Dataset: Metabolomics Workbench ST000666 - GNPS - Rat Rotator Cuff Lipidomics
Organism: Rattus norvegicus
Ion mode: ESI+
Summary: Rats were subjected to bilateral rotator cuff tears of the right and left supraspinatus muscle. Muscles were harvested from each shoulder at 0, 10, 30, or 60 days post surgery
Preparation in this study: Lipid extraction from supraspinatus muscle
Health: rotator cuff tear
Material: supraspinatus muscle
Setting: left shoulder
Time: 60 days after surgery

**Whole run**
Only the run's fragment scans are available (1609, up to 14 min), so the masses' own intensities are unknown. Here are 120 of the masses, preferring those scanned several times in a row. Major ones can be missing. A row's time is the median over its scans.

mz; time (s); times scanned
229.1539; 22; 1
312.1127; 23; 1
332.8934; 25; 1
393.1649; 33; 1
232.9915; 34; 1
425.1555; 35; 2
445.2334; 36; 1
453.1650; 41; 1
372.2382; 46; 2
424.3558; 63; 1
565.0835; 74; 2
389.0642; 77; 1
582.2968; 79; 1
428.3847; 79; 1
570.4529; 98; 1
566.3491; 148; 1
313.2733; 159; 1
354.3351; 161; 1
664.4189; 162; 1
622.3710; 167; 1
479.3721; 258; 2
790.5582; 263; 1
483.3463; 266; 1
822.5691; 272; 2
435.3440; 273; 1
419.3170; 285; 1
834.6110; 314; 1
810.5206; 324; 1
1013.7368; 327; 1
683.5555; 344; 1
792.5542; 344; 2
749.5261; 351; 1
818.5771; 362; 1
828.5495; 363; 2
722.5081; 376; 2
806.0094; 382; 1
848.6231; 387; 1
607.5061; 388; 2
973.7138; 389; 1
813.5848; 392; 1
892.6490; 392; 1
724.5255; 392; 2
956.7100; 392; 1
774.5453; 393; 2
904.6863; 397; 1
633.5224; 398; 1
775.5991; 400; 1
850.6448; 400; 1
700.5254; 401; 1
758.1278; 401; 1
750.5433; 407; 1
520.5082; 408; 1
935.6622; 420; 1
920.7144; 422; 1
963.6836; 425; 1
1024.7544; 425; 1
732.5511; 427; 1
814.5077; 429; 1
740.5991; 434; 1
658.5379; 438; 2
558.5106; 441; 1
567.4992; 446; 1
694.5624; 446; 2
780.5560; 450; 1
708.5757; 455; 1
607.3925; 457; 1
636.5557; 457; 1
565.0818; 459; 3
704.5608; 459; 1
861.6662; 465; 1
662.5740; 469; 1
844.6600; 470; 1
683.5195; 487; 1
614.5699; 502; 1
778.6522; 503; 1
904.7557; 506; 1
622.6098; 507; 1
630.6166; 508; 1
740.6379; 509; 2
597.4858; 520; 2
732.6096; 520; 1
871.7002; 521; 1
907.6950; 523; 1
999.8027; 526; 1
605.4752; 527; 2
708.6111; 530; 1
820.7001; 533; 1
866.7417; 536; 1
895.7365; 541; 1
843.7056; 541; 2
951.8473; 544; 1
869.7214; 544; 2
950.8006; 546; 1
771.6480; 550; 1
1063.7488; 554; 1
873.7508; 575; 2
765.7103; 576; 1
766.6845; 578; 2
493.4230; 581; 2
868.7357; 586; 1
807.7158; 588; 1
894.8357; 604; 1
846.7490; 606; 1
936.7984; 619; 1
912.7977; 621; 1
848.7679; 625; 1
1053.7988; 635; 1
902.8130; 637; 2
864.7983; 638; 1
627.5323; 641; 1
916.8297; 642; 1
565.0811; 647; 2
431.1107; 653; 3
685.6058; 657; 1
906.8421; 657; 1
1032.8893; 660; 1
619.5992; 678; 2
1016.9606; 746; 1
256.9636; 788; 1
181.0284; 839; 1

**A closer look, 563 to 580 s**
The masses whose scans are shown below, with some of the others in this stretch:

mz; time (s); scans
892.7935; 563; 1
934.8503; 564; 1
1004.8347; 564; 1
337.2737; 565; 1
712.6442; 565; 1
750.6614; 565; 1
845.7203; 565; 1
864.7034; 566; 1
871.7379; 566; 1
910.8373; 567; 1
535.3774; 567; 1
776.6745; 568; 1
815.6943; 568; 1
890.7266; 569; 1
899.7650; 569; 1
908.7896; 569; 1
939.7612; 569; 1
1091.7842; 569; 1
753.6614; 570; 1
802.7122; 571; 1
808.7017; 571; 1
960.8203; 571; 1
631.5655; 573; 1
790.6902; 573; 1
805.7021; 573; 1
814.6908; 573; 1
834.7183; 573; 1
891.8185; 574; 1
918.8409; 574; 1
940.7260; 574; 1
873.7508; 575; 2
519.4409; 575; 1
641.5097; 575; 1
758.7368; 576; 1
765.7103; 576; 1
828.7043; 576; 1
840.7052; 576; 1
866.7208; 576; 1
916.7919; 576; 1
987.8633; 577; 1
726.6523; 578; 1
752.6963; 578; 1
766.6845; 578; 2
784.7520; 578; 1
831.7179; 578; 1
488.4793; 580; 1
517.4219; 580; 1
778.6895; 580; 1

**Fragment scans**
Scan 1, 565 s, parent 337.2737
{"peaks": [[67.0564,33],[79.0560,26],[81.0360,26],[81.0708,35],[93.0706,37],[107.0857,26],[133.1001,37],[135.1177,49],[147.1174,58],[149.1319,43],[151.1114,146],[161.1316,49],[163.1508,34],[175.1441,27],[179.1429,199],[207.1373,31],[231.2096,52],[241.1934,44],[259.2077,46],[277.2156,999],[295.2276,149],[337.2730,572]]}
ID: Likely the lipid FA 21:3;O (C21H36O3, [M+H]+). Confidence 0.78.
Peak assignments: 135.1177 C10H15+; 147.1174 C11H15+; 149.1319 C11H17+; 151.1114 C10H15O+; 161.1316 C12H17+; 179.1429 C12H19O+; 231.2096 C17H27+; 241.1934 C18H25+; 259.2077 C18H27O+; 277.2156 C18H29O2+; 295.2276 C18H31O3+; 337.2730 precursor

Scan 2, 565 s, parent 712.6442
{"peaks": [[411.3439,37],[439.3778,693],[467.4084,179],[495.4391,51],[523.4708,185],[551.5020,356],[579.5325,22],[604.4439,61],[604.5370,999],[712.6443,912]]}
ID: triacylglycerol; TG 40:0; C43H82O6; [M+NH4]+.
Peak assignments: 439.3778 C27H51O4+; 467.4084 C29H55O4+; 495.4391 C31H59O4+; 523.4708 C33H63O4+; 551.5020 C35H67O4+; 712.6443 precursor

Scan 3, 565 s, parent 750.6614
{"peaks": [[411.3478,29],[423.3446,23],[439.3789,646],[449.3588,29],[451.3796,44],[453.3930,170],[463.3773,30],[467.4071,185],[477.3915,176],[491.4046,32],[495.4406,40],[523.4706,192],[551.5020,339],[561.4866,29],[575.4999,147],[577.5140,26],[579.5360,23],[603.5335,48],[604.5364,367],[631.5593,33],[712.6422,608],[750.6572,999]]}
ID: Ion formula C46H88NO6+; adduct and structure open. Confidence 0.92. Class: Glycerolipids.
Peak assignments: 411.3478 C25H47O4+; 439.3789 C27H51O4+; 451.3796 C28H51O4+; 453.3930 C28H53O4+; 463.3773 C29H51O4+; 467.4071 C29H55O4+; 477.3915 C30H53O4+; 495.4406 C31H59O4+; 523.4706 C33H63O4+; 551.5020 C35H67O4+; 561.4866 C36H65O4+; 575.4999 C37H67O4+; 603.5335 C39H71O4+; 712.6422 C43H86NO6+; 750.6572 precursor

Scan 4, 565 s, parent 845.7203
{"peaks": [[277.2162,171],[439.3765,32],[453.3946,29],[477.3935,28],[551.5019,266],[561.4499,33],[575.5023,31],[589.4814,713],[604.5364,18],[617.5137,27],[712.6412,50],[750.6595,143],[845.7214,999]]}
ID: Ion formula probably C53H97O7+.
Peak assignments: 277.2162 C18H29O2+; 439.3765 C27H51O4+; 453.3946 C28H53O4+; 551.5019 C35H67O4+; 561.4499 C35H61O5+; 575.5023 C37H67O4+; 589.4814 C37H65O5+; 845.7214 precursor

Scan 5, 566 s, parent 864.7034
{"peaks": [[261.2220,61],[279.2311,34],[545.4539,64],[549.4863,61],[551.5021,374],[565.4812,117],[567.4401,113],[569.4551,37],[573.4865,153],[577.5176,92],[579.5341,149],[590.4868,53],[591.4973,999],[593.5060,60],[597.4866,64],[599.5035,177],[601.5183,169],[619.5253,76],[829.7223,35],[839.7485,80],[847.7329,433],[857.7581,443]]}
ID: Ion formula probably C55H94NO6+.
Peak assignments: 261.2220 C18H29O+; 545.4539 C35H61O4+; 549.4863 C35H65O4+; 551.5021 C35H67O4+; 565.4812 C35H65O5+; 567.4401 C37H59O4+; 573.4865 C37H65O4+; 577.5176 C37H69O4+; 579.5341 C37H71O4+; 591.4973 C37H67O5+; 597.4866 C39H65O4+; 599.5035 C39H67O4+; 601.5183 C39H69O4+; 619.5253 C39H71O5+

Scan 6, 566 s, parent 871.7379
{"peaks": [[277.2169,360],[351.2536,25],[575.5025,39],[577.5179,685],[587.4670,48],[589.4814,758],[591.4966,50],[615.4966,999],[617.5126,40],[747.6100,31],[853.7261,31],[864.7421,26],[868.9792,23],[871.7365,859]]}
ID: Ion formula probably C55H99O7+.
Peak assignments: 277.2169 C18H29O2+; 577.5179 C37H69O4+; 587.4670 C37H63O5+; 589.4814 C37H65O5+; 591.4966 C37H67O5+; 615.4966 C39H67O5+; 617.5126 C39H69O5+; 871.7365 precursor

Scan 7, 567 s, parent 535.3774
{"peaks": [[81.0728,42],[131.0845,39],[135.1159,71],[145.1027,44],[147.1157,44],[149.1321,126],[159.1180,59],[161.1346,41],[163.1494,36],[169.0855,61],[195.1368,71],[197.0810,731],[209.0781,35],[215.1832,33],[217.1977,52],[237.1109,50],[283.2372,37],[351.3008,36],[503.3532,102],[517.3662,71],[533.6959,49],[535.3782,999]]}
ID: Precursor loses CH4O to 503.3532. Low-mass fragments fit 159.1180 C12H15+.

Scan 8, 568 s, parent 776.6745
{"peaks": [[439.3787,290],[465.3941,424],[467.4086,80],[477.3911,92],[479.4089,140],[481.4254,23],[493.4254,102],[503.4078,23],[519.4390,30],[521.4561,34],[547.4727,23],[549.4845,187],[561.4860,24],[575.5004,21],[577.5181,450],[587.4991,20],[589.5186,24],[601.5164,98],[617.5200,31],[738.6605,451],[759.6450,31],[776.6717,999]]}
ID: Ion formula C48H90NO6+; adduct and structure open. Confidence 0.91. Class: Glycerolipids.
Peak assignments: 439.3787 C27H51O4+; 465.3941 C29H53O4+; 467.4086 C29H55O4+; 477.3911 C30H53O4+; 479.4089 C30H55O4+; 481.4254 C30H57O4+; 493.4254 C31H57O4+; 503.4078 C32H55O4+; 519.4390 C33H59O4+; 521.4561 C33H61O4+; 547.4727 C35H63O4+; 549.4845 C35H65O4+; 561.4860 C36H65O4+; 575.5004 C37H67O4+; 577.5181 C37H69O4+; 587.4991 C38H67O4+; 589.5186 C38H69O4+; 601.5164 C39H69O4+; 738.6605 C45H88NO6+; 759.6450 C48H87O6+; 776.6717 precursor

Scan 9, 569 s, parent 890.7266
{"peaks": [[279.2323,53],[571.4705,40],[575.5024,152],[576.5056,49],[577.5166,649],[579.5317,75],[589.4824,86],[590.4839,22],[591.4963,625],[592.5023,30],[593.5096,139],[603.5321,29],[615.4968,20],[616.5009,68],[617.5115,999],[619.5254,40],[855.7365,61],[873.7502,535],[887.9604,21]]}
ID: Ion formula probably C57H96NO6+.
Peak assignments: 279.2323 C18H31O2+; 575.5024 C37H67O4+; 577.5166 C37H69O4+; 579.5317 C37H71O4+; 589.4824 C37H65O5+; 591.4963 C37H67O5+; 593.5096 C37H69O5+; 617.5115 C39H69O5+; 619.5254 C39H71O5+

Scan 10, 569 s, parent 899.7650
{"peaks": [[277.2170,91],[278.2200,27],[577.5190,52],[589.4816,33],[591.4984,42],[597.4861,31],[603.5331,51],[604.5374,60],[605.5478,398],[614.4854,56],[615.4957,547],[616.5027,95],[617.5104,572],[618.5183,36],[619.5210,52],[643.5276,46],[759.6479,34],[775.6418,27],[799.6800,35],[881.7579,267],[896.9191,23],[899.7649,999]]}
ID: Ion formula probably C57H103O7+. Another ion of the same compound would help confirm this. Confidence 0.51.
Peak assignments: 277.2170 C18H29O2+; 577.5190 C37H69O4+; 589.4816 C37H65O5+; 591.4984 C37H67O5+; 597.4861 C39H65O4+; 603.5331 C39H71O4+; 605.5478 C39H73O4+; 615.4957 C39H67O5+; 617.5104 C39H69O5+; 643.5276 C41H71O5+; 759.6479 C48H87O6+; 775.6418 C48H87O7+; 799.6800 C51H91O6+; 881.7579 C57H101O6+; 899.7649 precursor

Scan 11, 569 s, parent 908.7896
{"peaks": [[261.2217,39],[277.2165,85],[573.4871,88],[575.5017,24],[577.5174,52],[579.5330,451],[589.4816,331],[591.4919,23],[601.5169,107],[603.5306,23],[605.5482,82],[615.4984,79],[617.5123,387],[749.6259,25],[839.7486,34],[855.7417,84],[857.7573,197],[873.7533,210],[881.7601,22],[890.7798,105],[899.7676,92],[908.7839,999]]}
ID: Ion formula probably C55H106NO8+.

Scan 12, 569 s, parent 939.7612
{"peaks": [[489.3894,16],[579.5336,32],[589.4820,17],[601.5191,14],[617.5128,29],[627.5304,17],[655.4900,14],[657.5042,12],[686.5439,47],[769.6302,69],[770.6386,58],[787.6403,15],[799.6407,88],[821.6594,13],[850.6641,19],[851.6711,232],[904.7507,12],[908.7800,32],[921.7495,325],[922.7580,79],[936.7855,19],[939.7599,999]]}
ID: Ion formula probably C57H104NaO8+.
Peak assignments: 489.3894 C29H54NaO4+; 655.4900 C39H68NaO6+; 851.6711 C52H92NaO7+; 921.7495 C57H102NaO7+; 939.7599 precursor

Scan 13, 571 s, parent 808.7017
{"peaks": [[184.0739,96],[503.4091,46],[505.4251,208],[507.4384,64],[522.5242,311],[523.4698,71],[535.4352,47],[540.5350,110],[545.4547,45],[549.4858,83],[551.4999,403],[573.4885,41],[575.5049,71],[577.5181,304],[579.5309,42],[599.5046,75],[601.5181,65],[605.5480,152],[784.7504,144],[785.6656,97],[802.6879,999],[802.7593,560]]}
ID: Ion formula probably C49H94NO7+. Another ion of the same compound would help confirm this.

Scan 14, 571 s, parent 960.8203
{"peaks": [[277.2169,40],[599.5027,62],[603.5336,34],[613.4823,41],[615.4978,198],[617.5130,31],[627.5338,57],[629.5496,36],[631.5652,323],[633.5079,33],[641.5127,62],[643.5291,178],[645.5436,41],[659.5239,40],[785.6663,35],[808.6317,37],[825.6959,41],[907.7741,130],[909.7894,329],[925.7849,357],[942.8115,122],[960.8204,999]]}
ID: Ion formula probably C59H110NO8+. Confidence 0.87. Class: Glycerolipids.
Peak assignments: 277.2169 C18H29O2+; 599.5027 C39H67O4+; 603.5336 C39H71O4+; 615.4978 C39H67O5+; 617.5130 C39H69O5+; 627.5338 C41H71O4+; 629.5496 C41H73O4+; 631.5652 C41H75O4+; 633.5079 C39H69O6+; 643.5291 C41H71O5+; 645.5436 C41H73O5+; 659.5239 C41H71O6+; 785.6663 C50H89O6+; 907.7741 C59H103O6+; 925.7849 C59H105O7+; 942.8115 C59H108NO7+; 960.8204 precursor

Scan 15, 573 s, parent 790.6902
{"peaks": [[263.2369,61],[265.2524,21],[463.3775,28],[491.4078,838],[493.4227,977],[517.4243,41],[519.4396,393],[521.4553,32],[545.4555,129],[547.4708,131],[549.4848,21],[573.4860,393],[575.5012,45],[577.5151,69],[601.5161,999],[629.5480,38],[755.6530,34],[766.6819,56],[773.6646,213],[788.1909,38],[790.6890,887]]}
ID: [M+NH4]+ of TG 46:3, C49H88O6 (rule-based lipid annotation).
Peak assignments: 263.2369 C18H31O+; 491.4078 C31H55O4+; 493.4227 C31H57O4+; 517.4243 C33H57O4+; 519.4396 C33H59O4+; 545.4555 C35H61O4+; 547.4708 C35H63O4+; 573.4860 C37H65O4+; 575.5012 C37H67O4+; 577.5151 C37H69O4+; 601.5161 C39H69O4+; 773.6646 C49H89O6+; 790.6890 precursor

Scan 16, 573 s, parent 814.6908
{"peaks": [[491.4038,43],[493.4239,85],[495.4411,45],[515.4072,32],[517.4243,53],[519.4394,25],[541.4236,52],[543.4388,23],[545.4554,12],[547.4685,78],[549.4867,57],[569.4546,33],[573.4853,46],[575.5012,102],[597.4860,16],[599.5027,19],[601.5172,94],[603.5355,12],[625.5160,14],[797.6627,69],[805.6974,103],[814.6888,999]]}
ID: Level 3: TG 48:5 | C51H88O6 | [M+NH4]+.
Peak assignments: 493.4239 C31H57O4+; 495.4411 C31H59O4+; 515.4072 C33H55O4+; 517.4243 C33H57O4+; 519.4394 C33H59O4+; 541.4236 C35H57O4+; 543.4388 C35H59O4+; 545.4554 C35H61O4+; 547.4685 C35H63O4+; 549.4867 C35H65O4+; 569.4546 C37H61O4+; 573.4853 C37H65O4+; 575.5012 C37H67O4+; 597.4860 C39H65O4+; 599.5027 C39H67O4+; 601.5172 C39H69O4+; 603.5355 C39H71O4+; 625.5160 C41H69O4+; 797.6627 C51H89O6+; 814.6888 precursor

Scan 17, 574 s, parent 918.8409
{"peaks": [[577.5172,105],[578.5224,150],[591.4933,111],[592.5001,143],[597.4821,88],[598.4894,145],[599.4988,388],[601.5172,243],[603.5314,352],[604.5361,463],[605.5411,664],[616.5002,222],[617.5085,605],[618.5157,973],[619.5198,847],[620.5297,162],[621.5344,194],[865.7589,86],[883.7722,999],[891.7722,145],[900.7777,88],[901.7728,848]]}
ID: Ion formula probably C58H112NO6+.

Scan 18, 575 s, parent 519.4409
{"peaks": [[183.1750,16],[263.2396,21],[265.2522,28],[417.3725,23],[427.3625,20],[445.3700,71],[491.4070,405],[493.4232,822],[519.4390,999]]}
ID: Candidate ion formulas, none certain: C33H59O4+, score 0.78. If right, neutral C33H58O4, [M+H]+. Assuming C33H59O4+: fragments: 493.4232 C31H57O4+, 491.4070 C31H55O4+, 445.3700 C29H49O3+.

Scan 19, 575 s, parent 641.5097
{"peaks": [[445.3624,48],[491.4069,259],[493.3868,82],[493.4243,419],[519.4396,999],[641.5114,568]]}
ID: Candidate ion formulas, none certain: C36H69N2O7+, score 0.19.

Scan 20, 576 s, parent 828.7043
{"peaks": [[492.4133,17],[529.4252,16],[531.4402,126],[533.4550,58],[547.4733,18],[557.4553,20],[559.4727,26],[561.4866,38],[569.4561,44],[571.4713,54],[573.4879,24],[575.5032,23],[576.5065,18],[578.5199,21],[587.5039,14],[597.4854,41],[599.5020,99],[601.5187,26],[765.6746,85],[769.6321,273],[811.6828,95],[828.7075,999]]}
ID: [M+NH4]+ of TG 49:5, C52H90O6 (rule-based lipid annotation).
Peak assignments: 529.4252 C34H57O4+; 531.4402 C34H59O4+; 533.4550 C34H61O4+; 547.4733 C35H63O4+; 557.4553 C36H61O4+; 559.4727 C36H63O4+; 561.4866 C36H65O4+; 569.4561 C37H61O4+; 571.4713 C37H63O4+; 573.4879 C37H65O4+; 575.5032 C37H67O4+; 587.5039 C38H67O4+; 597.4854 C39H65O4+; 599.5020 C39H67O4+; 601.5187 C39H69O4+; 765.6746 C51H89O4+; 769.6321 C49H85O6+; 811.6828 C52H91O6+; 828.7075 precursor

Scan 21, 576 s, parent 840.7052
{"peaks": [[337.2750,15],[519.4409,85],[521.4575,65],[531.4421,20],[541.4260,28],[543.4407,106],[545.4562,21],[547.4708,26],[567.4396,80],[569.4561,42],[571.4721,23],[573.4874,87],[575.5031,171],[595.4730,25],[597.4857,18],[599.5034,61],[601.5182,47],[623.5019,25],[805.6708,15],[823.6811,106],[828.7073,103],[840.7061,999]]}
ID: Ion formula C53H94NO6+; adduct and structure open. Confidence 0.99. Class: Glycerolipids.
Peak assignments: 337.2750 C21H37O3+; 519.4409 C33H59O4+; 521.4575 C33H61O4+; 531.4421 C34H59O4+; 541.4260 C35H57O4+; 543.4407 C35H59O4+; 545.4562 C35H61O4+; 547.4708 C35H63O4+; 567.4396 C37H59O4+; 569.4561 C37H61O4+; 571.4721 C37H63O4+; 573.4874 C37H65O4+; 575.5031 C37H67O4+; 595.4730 C39H63O4+; 597.4857 C39H65O4+; 599.5034 C39H67O4+; 601.5182 C39H69O4+; 623.5019 C41H67O4+; 805.6708 C53H89O5+; 823.6811 C53H91O6+; 840.7061 precursor

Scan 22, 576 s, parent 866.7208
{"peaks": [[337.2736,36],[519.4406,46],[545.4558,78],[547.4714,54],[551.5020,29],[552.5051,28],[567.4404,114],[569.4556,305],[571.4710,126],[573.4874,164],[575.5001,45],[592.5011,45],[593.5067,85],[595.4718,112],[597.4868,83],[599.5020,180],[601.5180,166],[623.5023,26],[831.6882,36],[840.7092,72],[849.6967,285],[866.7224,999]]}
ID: Ion formula C55H96NO6+; adduct and structure open. Confidence 0.99. Class: Glycerolipids.
Peak assignments: 337.2736 C21H37O3+; 519.4406 C33H59O4+; 545.4558 C35H61O4+; 547.4714 C35H63O4+; 551.5020 C35H67O4+; 567.4404 C37H59O4+; 569.4556 C37H61O4+; 571.4710 C37H63O4+; 573.4874 C37H65O4+; 575.5001 C37H67O4+; 595.4718 C39H63O4+; 597.4868 C39H65O4+; 599.5020 C39H67O4+; 601.5180 C39H69O4+; 623.5023 C41H67O4+; 831.6882 C55H91O5+; 840.7092 C53H94NO6+; 849.6967 C55H93O6+; 866.7224 precursor

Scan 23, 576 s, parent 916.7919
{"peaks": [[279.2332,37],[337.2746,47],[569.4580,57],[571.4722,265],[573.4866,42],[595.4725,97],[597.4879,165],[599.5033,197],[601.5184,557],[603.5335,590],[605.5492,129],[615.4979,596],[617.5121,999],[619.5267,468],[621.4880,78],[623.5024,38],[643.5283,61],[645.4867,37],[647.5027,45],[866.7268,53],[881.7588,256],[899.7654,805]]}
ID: C57H106NO7+; most likely C57H102O7 as [M+NH4]+. No structure assigned. Confidence 0.97. Class: Glycerolipids.
Peak assignments: 337.2746 C21H37O3+; 571.4722 C37H63O4+; 573.4866 C37H65O4+; 599.5033 C39H67O4+; 601.5184 C39H69O4+; 603.5335 C39H71O4+; 605.5492 C39H73O4+; 615.4979 C39H67O5+; 617.5121 C39H69O5+; 619.5267 C39H71O5+; 643.5283 C41H71O5+; 881.7588 C57H101O6+; 899.7654 C57H103O7+

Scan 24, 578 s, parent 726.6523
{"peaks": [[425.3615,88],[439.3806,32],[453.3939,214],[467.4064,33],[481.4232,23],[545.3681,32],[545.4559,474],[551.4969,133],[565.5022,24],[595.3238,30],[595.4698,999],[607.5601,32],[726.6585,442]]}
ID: Ion formula probably C44H88NO6+. A better scan would help confirm this. Some main peaks are unassigned, so the spectrum may be mixed.

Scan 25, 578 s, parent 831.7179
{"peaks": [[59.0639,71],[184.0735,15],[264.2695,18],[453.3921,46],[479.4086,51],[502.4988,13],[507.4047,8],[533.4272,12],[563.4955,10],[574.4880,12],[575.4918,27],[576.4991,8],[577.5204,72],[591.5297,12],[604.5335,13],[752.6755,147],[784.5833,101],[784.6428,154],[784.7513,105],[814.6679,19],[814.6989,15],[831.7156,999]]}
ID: Ion formula probably C51H95N2O6+. Another ion of the same compound would help confirm this.

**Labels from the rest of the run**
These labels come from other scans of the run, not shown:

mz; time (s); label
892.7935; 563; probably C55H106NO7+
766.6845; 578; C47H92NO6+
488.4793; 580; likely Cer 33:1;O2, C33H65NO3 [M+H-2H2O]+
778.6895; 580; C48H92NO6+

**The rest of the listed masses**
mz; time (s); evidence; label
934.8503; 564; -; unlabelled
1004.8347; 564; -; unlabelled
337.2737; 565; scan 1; likely FA 21:3;O, C21H36O3 [M+H]+
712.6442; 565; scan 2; TG 40:0, C43H82O6 [M+NH4]+
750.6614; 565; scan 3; C46H88NO6+
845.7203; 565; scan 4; tentatively C53H97O7+
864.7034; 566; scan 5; tentatively C55H94NO6+
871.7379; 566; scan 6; tentatively C55H99O7+
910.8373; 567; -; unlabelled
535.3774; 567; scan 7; unlabelled
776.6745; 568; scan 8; C48H90NO6+
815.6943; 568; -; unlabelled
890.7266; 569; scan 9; tentatively C57H96NO6+
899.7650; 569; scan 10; tentatively C57H103O7+
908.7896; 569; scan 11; tentatively C55H106NO8+
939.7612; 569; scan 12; tentatively C57H104NaO8+
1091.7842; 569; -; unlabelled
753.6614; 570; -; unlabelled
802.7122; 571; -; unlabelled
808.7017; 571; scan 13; tentatively C49H94NO7+
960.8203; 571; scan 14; tentatively C59H110NO8+
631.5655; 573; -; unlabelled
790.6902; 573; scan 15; TG 46:3, C49H88O6 [M+NH4]+
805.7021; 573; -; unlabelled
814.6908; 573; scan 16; TG 48:5, C51H88O6 [M+NH4]+
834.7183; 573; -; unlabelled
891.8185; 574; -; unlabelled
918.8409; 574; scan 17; tentatively C58H112NO6+
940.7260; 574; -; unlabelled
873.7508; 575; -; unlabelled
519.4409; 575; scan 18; unlabelled
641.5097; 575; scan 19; unlabelled
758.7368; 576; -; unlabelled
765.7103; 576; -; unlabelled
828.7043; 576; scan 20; TG 49:5, C52H90O6 [M+NH4]+
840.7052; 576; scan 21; C53H94NO6+
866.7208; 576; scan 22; C55H96NO6+
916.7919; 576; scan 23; probably C57H102O7 [M+NH4]+
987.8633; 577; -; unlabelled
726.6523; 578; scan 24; tentatively C44H88NO6+ (the spectrum may be mixed)
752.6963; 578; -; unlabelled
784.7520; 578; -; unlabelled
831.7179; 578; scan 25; tentatively C51H95N2O6+
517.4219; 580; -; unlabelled